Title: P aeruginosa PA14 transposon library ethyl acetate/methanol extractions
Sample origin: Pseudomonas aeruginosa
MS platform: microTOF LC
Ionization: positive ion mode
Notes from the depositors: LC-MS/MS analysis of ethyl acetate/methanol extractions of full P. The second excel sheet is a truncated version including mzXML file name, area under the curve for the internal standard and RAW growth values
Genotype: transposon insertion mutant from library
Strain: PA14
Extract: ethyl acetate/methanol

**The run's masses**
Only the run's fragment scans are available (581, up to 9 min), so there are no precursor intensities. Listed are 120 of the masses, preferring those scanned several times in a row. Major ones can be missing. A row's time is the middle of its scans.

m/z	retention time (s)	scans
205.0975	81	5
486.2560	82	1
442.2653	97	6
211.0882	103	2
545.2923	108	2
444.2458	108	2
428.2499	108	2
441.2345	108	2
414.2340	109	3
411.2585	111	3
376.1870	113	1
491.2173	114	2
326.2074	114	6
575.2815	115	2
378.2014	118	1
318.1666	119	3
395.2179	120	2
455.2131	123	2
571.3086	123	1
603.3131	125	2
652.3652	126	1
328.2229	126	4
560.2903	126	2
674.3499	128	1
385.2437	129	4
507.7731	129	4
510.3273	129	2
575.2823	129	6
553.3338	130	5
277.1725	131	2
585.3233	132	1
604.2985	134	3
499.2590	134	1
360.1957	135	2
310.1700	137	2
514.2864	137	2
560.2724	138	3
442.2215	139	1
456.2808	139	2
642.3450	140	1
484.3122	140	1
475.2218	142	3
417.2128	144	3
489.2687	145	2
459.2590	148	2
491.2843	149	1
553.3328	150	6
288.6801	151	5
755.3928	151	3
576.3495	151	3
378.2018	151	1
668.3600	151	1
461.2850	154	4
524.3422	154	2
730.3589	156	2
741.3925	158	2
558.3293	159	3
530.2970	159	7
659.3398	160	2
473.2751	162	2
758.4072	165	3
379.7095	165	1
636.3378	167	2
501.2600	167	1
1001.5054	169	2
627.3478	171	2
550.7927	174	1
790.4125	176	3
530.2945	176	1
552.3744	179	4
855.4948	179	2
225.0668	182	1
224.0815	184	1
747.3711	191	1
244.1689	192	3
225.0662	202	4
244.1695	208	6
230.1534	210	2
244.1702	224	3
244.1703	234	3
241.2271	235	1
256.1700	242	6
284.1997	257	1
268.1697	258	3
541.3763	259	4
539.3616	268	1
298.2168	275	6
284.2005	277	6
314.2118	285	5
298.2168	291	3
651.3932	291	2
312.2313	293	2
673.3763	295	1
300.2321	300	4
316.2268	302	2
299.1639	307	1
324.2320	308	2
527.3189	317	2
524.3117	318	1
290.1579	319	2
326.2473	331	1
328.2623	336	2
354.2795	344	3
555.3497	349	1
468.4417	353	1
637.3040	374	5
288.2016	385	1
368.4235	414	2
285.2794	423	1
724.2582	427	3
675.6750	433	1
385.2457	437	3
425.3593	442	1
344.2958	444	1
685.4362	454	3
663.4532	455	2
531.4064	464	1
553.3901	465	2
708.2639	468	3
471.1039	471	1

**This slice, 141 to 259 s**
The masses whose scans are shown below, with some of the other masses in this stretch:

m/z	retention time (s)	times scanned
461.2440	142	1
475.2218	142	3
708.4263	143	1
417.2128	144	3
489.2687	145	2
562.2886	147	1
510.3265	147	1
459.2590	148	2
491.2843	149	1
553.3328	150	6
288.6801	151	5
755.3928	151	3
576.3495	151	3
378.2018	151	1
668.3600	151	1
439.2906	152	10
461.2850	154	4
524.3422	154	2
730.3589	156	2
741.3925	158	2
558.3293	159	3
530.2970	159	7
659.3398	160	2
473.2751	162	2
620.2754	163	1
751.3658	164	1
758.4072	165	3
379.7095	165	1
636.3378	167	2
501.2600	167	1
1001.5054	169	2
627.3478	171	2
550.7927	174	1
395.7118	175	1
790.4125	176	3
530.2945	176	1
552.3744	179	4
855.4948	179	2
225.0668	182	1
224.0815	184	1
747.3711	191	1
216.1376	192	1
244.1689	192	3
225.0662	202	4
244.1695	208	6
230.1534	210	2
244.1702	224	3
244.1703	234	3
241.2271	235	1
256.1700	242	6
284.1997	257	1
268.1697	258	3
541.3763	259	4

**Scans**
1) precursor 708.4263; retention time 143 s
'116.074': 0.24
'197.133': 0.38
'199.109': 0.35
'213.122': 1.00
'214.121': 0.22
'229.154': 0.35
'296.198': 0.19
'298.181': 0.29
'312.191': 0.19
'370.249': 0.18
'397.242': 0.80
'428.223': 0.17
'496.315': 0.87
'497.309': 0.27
Likely formula C34H57N7O9 ([M+H]+, ion C34H58N7O9+).
Possible structures for C34H57N7O9 [M+H]+ (probability):
  CC(C)C(NC(=O)C(NC(=O)C1CCCN1C(=O)C(N)C(C)O)C(C)C)C(=O)NC(C(=O)N1CCCC1C(=O)N1CCCC1C(=O)O)C(C)C: 0.38
  other: 0.62
Peak assignments:
  197.133: C15H17+
  199.109: C9H15N2O3+
  229.154: C11H21N2O3+

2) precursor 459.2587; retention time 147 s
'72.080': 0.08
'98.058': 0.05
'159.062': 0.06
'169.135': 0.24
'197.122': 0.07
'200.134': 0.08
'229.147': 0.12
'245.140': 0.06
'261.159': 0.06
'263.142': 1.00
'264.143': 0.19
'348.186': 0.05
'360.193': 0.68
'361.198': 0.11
Best ion formula, uncertain: C24H35N4O5+. A better scan would help confirm this.
Possible structures for C24H34N4O5 [M+H]+ (probability):
  CC(C)C(N)C(=O)N1CCCC1C(=O)N1CCCC1C(=O)NC(Cc1ccccc1)C(=O)O (in silico): 0.08
  CC(C)C(NC(=O)C1CCCN1)C(=O)N1CCCC1C(=O)NC(Cc1ccccc1)C(=O)O (in silico): 0.03
  other: 0.89
Peak assignments:
  72.080: C4H10N+
  169.135: C9H17N2O+
  197.122: C5H17N4O4+
  229.147: C13H17N4+
  261.159: C15H21N2O2+
  360.193: C19H26N3O4+ (C5H9NO lost)

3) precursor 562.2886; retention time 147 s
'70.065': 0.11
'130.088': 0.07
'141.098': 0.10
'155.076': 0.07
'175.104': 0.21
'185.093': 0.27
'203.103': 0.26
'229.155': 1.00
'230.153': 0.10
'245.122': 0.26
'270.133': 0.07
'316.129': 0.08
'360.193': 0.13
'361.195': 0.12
Likely formula C24H43N5O8S ([M+H]+, ion C24H44N5O8S+). A better scan would help confirm this.
Peak assignments:
  70.065: C4H8N+
  130.088: C6H12NO2+
  185.093: C8H13N2O3+
  203.103: C8H15N2O4+
  229.155: C11H21N2O3+
  361.195: C16H29N2O7+

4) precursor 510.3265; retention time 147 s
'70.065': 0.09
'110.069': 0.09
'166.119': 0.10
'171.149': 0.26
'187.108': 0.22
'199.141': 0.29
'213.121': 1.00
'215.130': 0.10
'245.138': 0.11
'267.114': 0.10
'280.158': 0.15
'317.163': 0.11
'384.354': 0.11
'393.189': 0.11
[M+H]+ of C25H43N5O6; a weak lead is CC(C)C(N)C(=O)NC(C(=O)NC(C(=O)N1CCCC1C(=O)N1CCCC1C(=O)O)C(C)C)C(C)C or something close to it. Likely class: Polypeptides. A better scan would help confirm this.
Peak assignments:
  70.065: C4H8N+
  166.119: C5H16N3O3+
  171.149: C9H19N2O+
  187.108: C8H15N2O3+

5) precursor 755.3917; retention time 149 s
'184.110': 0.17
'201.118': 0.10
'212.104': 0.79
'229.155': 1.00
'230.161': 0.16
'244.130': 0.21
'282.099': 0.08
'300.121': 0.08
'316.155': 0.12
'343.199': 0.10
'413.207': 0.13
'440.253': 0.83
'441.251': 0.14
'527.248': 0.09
Likely formula C33H54N8O12 ([M+H]+, ion C33H55N8O12+).
Peak assignments:
  184.110: C13H14N+
  212.104: C9H14N3O3+
  229.155: C11H21N2O3+

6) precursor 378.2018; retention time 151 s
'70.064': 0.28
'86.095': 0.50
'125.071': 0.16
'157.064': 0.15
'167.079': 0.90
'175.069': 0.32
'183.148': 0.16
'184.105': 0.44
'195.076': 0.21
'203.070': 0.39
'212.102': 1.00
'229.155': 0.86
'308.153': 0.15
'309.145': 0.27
Likely magnesium adduct ion: MgC18H30N2O5+.

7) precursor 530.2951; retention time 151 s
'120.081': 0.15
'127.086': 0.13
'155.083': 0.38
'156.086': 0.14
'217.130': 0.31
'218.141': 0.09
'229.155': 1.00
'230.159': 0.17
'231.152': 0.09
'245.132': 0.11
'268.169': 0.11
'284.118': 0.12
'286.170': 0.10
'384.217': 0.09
[M+H]+ of C27H39N5O6; a weak lead is CCC(C)C(NC(=O)C1CCCN1C(=O)CNC(=O)C1CCCN1C(=O)C(N)Cc1ccccc1)C(=O)O or something close to it. A better scan would help confirm this.
Possible structures for C27H39N5O6 [M+H]+ (probability):
  CCC(C)C(NC(=O)C1CCCN1C(=O)CNC(=O)C1CCCN1C(=O)C(N)Cc1ccccc1)C(=O)O: 0.29
  CC(C)CC(NC(=O)C1CCCN1C(=O)CNC(=O)C1CCCN1C(=O)C(N)Cc1ccccc1)C(=O)O (in silico): 0.07
  CCC(C)C(NC(=O)C1CCCN1C(=O)C(Cc1ccccc1)NC(=O)C1CCCN1C(=O)CN)C(=O)O: 0.03
  other: 0.61
Peak assignments:
  120.081: C8H10N+
  127.086: C6H11N2O+
  155.083: C7H11N2O2+
  217.130: C8H17N4O3+
  229.155: C11H21N2O3+
  231.152: C14H19N2O+
  245.132: C19H17+
  284.118: C19H14N3+
  286.170: C8H24N5O6+

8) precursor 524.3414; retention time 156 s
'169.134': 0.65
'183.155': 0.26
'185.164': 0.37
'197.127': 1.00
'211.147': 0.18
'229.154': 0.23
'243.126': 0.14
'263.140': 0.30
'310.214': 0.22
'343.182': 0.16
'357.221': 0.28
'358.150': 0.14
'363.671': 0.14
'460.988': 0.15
Likely formula C26H45N5O6 ([M+H]+, ion C26H46N5O6+). A better scan would help confirm this.
Possible structures for C26H45N5O6 [M+H]+ (probability):
  CC(C)CC(NC(=O)C(N)C(C)C)C(=O)N1CCCC1C(=O)NC(C(=O)N1CCCC1C(=O)O)C(C)C: 0.43
  other: 0.57
Peak assignments:
  169.134: C9H17N2O+
  185.164: C10H21N2O+
  197.127: C10H17N2O2+
  211.147: C16H19+
  229.154: C11H21N2O3+
  243.126: C13H15N4O+
  310.214: C16H28N3O3+
  343.182: C16H27N2O6+

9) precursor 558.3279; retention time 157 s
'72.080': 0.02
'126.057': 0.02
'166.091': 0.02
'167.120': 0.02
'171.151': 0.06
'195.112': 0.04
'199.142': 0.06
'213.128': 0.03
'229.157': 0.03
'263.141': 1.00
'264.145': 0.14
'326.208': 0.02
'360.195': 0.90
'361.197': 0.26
[M+H]+ of C29H43N5O6; probably CC(C)C(N)C(=O)NC(C(=O)N1CCCC1C(=O)N1CCCC1C(=O)NC(Cc1ccccc1)C(=O)O)C(C)C or a near isomer. Likely class: Polypeptides.
Peak assignments:
  171.151: C9H19N2O+
  195.112: C10H15N2O2+
  360.195: C19H26N3O4+

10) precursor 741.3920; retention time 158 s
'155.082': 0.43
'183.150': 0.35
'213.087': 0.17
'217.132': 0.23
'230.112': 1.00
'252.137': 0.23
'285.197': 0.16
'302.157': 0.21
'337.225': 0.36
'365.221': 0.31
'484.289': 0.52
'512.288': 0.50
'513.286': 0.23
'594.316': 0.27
[M+H]+ of C36H52N8O9; a weak lead is CCC(C)C(NC(=O)C1CCCN1C(=O)CNC(=O)C1CCCN1C(=O)C(N)Cc1ccccc1)C(=O)N1CCCC1C(=O)NC(CC(N)=O)C(=O)O or something close to it.
Possible structures for C36H52N8O9 [M+H]+ (probability):
  CCC(C)C(NC(=O)C1CCCN1C(=O)CNC(=O)C1CCCN1C(=O)C(N)Cc1ccccc1)C(=O)N1CCCC1C(=O)NC(CC(N)=O)C(=O)O: 0.44
  CC(C)CC(NC(=O)C1CCCN1C(=O)CNC(=O)C1CCCN1C(=O)C(N)Cc1ccccc1)C(=O)N1CCCC1C(=O)NC(CC(N)=O)C(=O)O (in silico): 0.03
  other: 0.53
Peak assignments:
  155.082: C7H11N2O2+
  183.150: C10H19N2O+

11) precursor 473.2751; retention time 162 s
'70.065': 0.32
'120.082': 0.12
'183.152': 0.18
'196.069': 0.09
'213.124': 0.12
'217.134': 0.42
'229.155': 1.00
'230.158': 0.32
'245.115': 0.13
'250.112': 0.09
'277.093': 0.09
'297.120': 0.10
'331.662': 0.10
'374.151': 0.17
Likely formula C25H36N4O5 ([M+H]+, ion C25H37N4O5+). Likely class: Polypeptides. A better scan would help confirm this.
Possible structures for C25H36N4O5 [M+H]+ (probability):
  CCC(C)C(NC(=O)C1CCCN1C(=O)C(Cc1ccccc1)NC(=O)C1CCCN1)C(=O)O (in silico): 0.17
  CC(C)CC(NC(=O)C1CCCN1C(=O)C(Cc1ccccc1)NC(=O)C1CCCN1)C(=O)O (in silico): 0.03
  other: 0.80
Peak assignments:
  70.065: C4H8N+
  120.082: C8H10N+
  196.069: C8H10N3O3+
  213.124: C10H17N2O3+
  217.134: C13H17N2O+
  229.155: C11H21N2O3+
  277.093: C12H13N4O4+

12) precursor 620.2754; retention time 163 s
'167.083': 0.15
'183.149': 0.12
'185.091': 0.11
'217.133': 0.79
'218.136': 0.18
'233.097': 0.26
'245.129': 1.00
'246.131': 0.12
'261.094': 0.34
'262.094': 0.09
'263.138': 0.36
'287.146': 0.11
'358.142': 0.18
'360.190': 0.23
Likely formula C29H41N5O8S ([M+H]+, ion C29H42N5O8S+). A better scan would help confirm this.
Possible structures for C29H41N5O8S [M+H]+ (probability):
  CSCCC(NC(=O)C(N)CCC(=O)O)C(=O)N1CCCC1C(=O)NC(Cc1ccccc1)C(=O)N1CCCC1C(=O)O (in silico): 0.17
  other: 0.83
Peak assignments:
  183.149: C10H19N2O+
  185.091: C8H13N2O3+
  217.133: C13H17N2O+

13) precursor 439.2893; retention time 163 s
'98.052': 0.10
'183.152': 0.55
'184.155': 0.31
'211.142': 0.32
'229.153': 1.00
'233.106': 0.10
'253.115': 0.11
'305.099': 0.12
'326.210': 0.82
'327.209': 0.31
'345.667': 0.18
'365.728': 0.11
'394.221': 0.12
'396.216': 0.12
Likely formula C22H38N4O5 ([M+H]+, ion C22H39N4O5+). A better scan would help confirm this.
Peak assignments:
  229.153: C11H21N2O3+
  233.106: C16H13N2+
  253.115: C12H17N2O4+
  327.209: C20H27N2O2+

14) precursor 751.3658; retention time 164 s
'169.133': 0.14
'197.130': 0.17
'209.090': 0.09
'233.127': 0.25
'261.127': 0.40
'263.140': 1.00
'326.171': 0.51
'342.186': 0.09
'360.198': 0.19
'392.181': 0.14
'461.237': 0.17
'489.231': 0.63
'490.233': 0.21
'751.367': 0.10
[M+H]+ of C38H50N6O10; probably CC(C)C(NC(=O)C1CCCN1C(=O)C(N)Cc1ccc(O)cc1)C(=O)NC(CCC(=O)O)C(=O)N1CCCC1C(=O)NC(Cc1ccccc1)C(=O)O or a near isomer. Likely class: Carboxylic acids and derivatives.
Peak assignments:
  169.133: C9H17N2O+
  197.130: C10H17N2O2+
  233.127: C13H17N2O2+
  751.367: C38H51N6O10+ (precursor)

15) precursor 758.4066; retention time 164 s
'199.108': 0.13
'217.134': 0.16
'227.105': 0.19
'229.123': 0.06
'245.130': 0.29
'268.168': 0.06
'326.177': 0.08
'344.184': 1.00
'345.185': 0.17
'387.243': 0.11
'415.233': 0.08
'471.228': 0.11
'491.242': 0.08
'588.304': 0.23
Likely formula C37H55N7O10 ([M+H]+, ion C37H56N7O10+). Likely class: Carboxylic acids and derivatives.
Possible structures for C37H55N7O10 [M+H]+ (probability):
  CC(NC(=O)C(N)C(C)C)C(=O)N1CCCC1C(=O)NC(Cc1ccccc1)C(=O)N1CCCC1C(=O)NC(CCC(=O)O)C(=O)NC(C(=O)O)C(C)C (in silico): 0.22
  other: 0.78
Peak assignments:
  199.108: C9H15N2O3+
  217.134: C13H17N2O+

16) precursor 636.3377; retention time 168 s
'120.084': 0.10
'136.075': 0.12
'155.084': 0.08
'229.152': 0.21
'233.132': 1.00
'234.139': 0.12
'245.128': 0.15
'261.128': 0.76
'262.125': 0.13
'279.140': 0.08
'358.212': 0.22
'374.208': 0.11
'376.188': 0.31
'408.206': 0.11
Best ion formula, uncertain: C34H46N5O7+.
Possible structures for C34H45N5O7 [M+H]+ (probability):
  CCC(C)C(NC(=O)C1CCCN1C(=O)C(N)Cc1ccc(O)cc1)C(=O)N1CCCC1C(=O)NC(Cc1ccccc1)C(=O)O: 0.15
  CCC(C)C(NC(=O)C1CCCN1C(=O)C(Cc1ccccc1)NC(=O)C1CCCN1C(=O)C(N)Cc1ccc(O)cc1)C(=O)O: 0.05
  other: 0.80
Peak assignments:
  136.075: C8H10NO+
  155.084: C12H11+
  233.132: C18H17+
  245.128: C14H17N2O2+
  261.128: C19H17O+
  262.125: C18H16NO+
  279.140: C19H19O2+

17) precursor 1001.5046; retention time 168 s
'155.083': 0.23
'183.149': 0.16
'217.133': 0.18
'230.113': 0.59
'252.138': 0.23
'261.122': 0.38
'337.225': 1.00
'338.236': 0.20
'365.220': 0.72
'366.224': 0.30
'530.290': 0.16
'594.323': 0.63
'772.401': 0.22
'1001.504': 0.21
Best ion formula, uncertain: C50H69N10O12+.
Possible structures for C50H68N10O12 [M+H]+ (probability):
  CCC(C)C(NC(=O)C1CCCN1C(=O)CNC(=O)C1CCCN1C(=O)C(Cc1ccccc1)NC(=O)C1CCCN1C(=O)C(N)Cc1ccc(O)cc1)C(=O)N1CCCC1C(=O)NC(CC(N)=O)C(=O)O: 0.21
  other: 0.79
Peak assignments:
  155.083: C7H11N2O2+
  183.149: C10H19N2O+
  217.133: C13H17N2O+
  252.138: C17H18NO+
  1001.504: C50H69N10O12+ (precursor)

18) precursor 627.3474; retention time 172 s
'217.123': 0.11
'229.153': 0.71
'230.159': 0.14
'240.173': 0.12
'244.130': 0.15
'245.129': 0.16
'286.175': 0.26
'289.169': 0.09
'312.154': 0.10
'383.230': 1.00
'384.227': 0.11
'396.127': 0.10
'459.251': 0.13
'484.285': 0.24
Likely formula C32H46N6O7 ([M+H]+, ion C32H47N6O7+).
Possible structures for C32H46N6O7 [M+H]+ (probability):
  Isoleucine, L-prolyl-phenylalanyl-prolylglycyl-prolyl-, CCC(C)C(NC(=O)C1CCCN1C(=O)CNC(=O)C1CCCN1C(=O)C(Cc1ccccc1)NC(=O)C1CCCN1)C(=O)O: 0.38
  other: 0.62
Peak assignments:
  217.123: C14H17O2+
  229.153: C11H21N2O3+
  245.129: C14H17N2O2+
  396.127: C19H18N5O5+
  484.285: C27H38N3O5+

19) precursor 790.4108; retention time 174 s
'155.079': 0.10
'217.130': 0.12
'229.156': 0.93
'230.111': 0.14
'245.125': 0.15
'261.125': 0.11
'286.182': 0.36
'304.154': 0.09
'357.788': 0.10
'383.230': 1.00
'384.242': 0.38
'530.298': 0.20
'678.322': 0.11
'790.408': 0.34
[M+H]+ of C41H55N7O9; a weak lead is CCC(C)C(NC(=O)C1CCCN1C(=O)CNC(=O)C1CCCN1C(=O)C(Cc1ccccc1)NC(=O)C1CCCN1C(=O)C(N)Cc1ccc(O)cc1)C(=O)O or something close to it.
Peak assignments:
  217.130: C8H17N4O3+
  229.156: C11H21N2O3+
  245.125: C9H17N4O4+
  790.408: C41H56N7O9+ (precursor)

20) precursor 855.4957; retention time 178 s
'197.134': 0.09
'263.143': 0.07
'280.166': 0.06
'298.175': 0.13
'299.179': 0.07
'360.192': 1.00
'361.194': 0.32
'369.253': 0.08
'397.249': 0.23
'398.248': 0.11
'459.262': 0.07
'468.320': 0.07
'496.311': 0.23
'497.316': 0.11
Best ion formula, uncertain: C43H67N8O10+.
Possible structures for C43H66N8O10 [M+H]+ (probability):
  CC(C)C(NC(=O)C(NC(=O)C1CCCN1C(=O)C(N)C(C)O)C(C)C)C(=O)NC(C(=O)N1CCCC1C(=O)N1CCCC1C(=O)NC(Cc1ccccc1)C(=O)O)C(C)C: 0.16
  other: 0.84
Peak assignments:
  263.143: C19H19O+

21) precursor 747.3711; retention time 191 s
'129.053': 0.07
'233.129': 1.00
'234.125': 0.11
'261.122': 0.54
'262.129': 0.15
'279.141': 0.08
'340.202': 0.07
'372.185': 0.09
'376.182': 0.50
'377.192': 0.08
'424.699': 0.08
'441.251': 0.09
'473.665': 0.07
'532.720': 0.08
Likely formula C39H50N6O9 ([M+H]+, ion C39H51N6O9+). A better scan would help confirm this.
Peak assignments:
  233.129: C13H17N2O2+
  234.125: C12H16N3O2+

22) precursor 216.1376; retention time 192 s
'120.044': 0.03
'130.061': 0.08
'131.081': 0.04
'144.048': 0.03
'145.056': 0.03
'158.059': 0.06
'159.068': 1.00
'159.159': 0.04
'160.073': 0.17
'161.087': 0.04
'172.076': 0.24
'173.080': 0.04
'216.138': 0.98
Tentatively Pseudane V, CCCCCc1cc(=O)c2ccccc2[nH]1 (C14H17NO, [M+H]+). Likely class: Quinolines and derivatives.
Possible structures for C14H17NO [M+H]+ (probability):
  Pseudane V, CCCCCc1cc(=O)c2ccccc2[nH]1: 0.54
  2-isopentylquinoline-4-one, CC(C)CCc1cc(=O)c2ccccc2[nH]1: 0.10
  other: 0.36
Peak assignments:
  158.059: C10H8NO+ (C4H10 lost)
  172.076: C11H10NO+ (C3H8 lost)
  216.138: C14H18NO+ (precursor)

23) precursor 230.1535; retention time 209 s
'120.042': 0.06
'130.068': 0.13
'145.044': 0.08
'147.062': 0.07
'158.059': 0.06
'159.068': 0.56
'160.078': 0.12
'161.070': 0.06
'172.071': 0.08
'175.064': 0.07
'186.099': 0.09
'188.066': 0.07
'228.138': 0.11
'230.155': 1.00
Likely formula C15H19NO ([M+H]+, ion C15H20NO+).

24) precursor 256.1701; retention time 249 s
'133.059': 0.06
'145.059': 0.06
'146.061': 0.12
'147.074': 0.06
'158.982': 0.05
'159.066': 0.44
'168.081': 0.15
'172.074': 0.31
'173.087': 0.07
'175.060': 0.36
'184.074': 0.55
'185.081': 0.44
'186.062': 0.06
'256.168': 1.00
Likely calcium adduct ion: CaC13H28O2+.

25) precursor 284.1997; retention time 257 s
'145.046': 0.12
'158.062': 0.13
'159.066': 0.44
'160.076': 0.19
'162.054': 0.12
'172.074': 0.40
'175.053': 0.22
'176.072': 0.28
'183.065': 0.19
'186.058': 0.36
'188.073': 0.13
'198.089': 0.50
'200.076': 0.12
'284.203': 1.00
Best ion formula, uncertain: C19H26NO+. Some main peaks are unassigned, so the spectrum may be mixed.

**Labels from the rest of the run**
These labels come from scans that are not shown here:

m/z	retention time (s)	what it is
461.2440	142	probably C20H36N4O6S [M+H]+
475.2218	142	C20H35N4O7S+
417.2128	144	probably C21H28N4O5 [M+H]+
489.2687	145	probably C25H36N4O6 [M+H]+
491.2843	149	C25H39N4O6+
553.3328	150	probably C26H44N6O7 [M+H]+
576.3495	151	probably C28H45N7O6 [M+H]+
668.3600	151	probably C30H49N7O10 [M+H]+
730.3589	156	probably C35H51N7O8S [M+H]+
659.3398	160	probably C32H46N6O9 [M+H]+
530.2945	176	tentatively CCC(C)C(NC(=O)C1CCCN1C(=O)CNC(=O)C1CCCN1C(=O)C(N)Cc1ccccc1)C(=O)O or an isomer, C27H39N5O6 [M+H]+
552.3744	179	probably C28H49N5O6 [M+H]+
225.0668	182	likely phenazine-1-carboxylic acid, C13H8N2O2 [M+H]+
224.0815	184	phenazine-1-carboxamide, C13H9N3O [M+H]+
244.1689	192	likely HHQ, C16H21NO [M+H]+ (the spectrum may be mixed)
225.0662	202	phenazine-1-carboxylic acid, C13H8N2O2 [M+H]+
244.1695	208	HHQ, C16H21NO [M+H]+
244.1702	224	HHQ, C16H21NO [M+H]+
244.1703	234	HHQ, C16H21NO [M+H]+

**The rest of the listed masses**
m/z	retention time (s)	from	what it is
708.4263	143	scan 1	probably C34H57N7O9 [M+H]+
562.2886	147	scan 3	probably C24H43N5O8S [M+H]+
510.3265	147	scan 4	tentatively CC(C)C(N)C(=O)NC(C(=O)NC(C(=O)N1CCCC1C(=O)N1CCCC1C(=O)O)C(C)C)C(C)C or an isomer, C25H43N5O6 [M+H]+
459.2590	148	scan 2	tentatively C24H35N4O5+
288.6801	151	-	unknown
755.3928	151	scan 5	probably C33H54N8O12 [M+H]+
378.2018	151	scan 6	probably a magnesium adduct ion
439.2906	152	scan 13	probably C22H38N4O5 [M+H]+
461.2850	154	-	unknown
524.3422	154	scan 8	probably C26H45N5O6 [M+H]+
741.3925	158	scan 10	tentatively CCC(C)C(NC(=O)C1CCCN1C(=O)CNC(=O)C1CCCN1C(=O)C(N)Cc1ccccc1)C(=O)N1CCCC1C(=O)NC(CC(N)=O)C(=O)O or an isomer, C36H52N8O9 [M+H]+
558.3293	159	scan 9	likely CC(C)C(N)C(=O)NC(C(=O)N1CCCC1C(=O)N1CCCC1C(=O)NC(Cc1ccccc1)C(=O)O)C(C)C or an isomer, C29H43N5O6 [M+H]+
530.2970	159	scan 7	tentatively CCC(C)C(NC(=O)C1CCCN1C(=O)CNC(=O)C1CCCN1C(=O)C(N)Cc1ccccc1)C(=O)O or an isomer, C27H39N5O6 [M+H]+
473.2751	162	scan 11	probably C25H36N4O5 [M+H]+
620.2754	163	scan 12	probably C29H41N5O8S [M+H]+
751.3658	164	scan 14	likely CC(C)C(NC(=O)C1CCCN1C(=O)C(N)Cc1ccc(O)cc1)C(=O)NC(CCC(=O)O)C(=O)N1CCCC1C(=O)NC(Cc1ccccc1)C(=O)O or an isomer, C38H50N6O10 [M+H]+
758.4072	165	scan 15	probably C37H55N7O10 [M+H]+
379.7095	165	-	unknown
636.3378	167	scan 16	tentatively C34H46N5O7+
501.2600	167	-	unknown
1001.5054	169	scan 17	tentatively C50H69N10O12+
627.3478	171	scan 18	probably C32H46N6O7 [M+H]+
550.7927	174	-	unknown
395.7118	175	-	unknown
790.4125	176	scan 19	tentatively CCC(C)C(NC(=O)C1CCCN1C(=O)CNC(=O)C1CCCN1C(=O)C(Cc1ccccc1)NC(=O)C1CCCN1C(=O)C(N)Cc1ccc(O)cc1)C(=O)O or an isomer, C41H55N7O9 [M+H]+
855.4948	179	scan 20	tentatively C43H67N8O10+
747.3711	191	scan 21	probably C39H50N6O9 [M+H]+
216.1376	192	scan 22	tentatively Pseudane V, C14H17NO [M+H]+
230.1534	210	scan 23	probably C15H19NO [M+H]+
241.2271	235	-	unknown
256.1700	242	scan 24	probably a calcium adduct ion
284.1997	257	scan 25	tentatively C19H26NO+ (the spectrum may be mixed)
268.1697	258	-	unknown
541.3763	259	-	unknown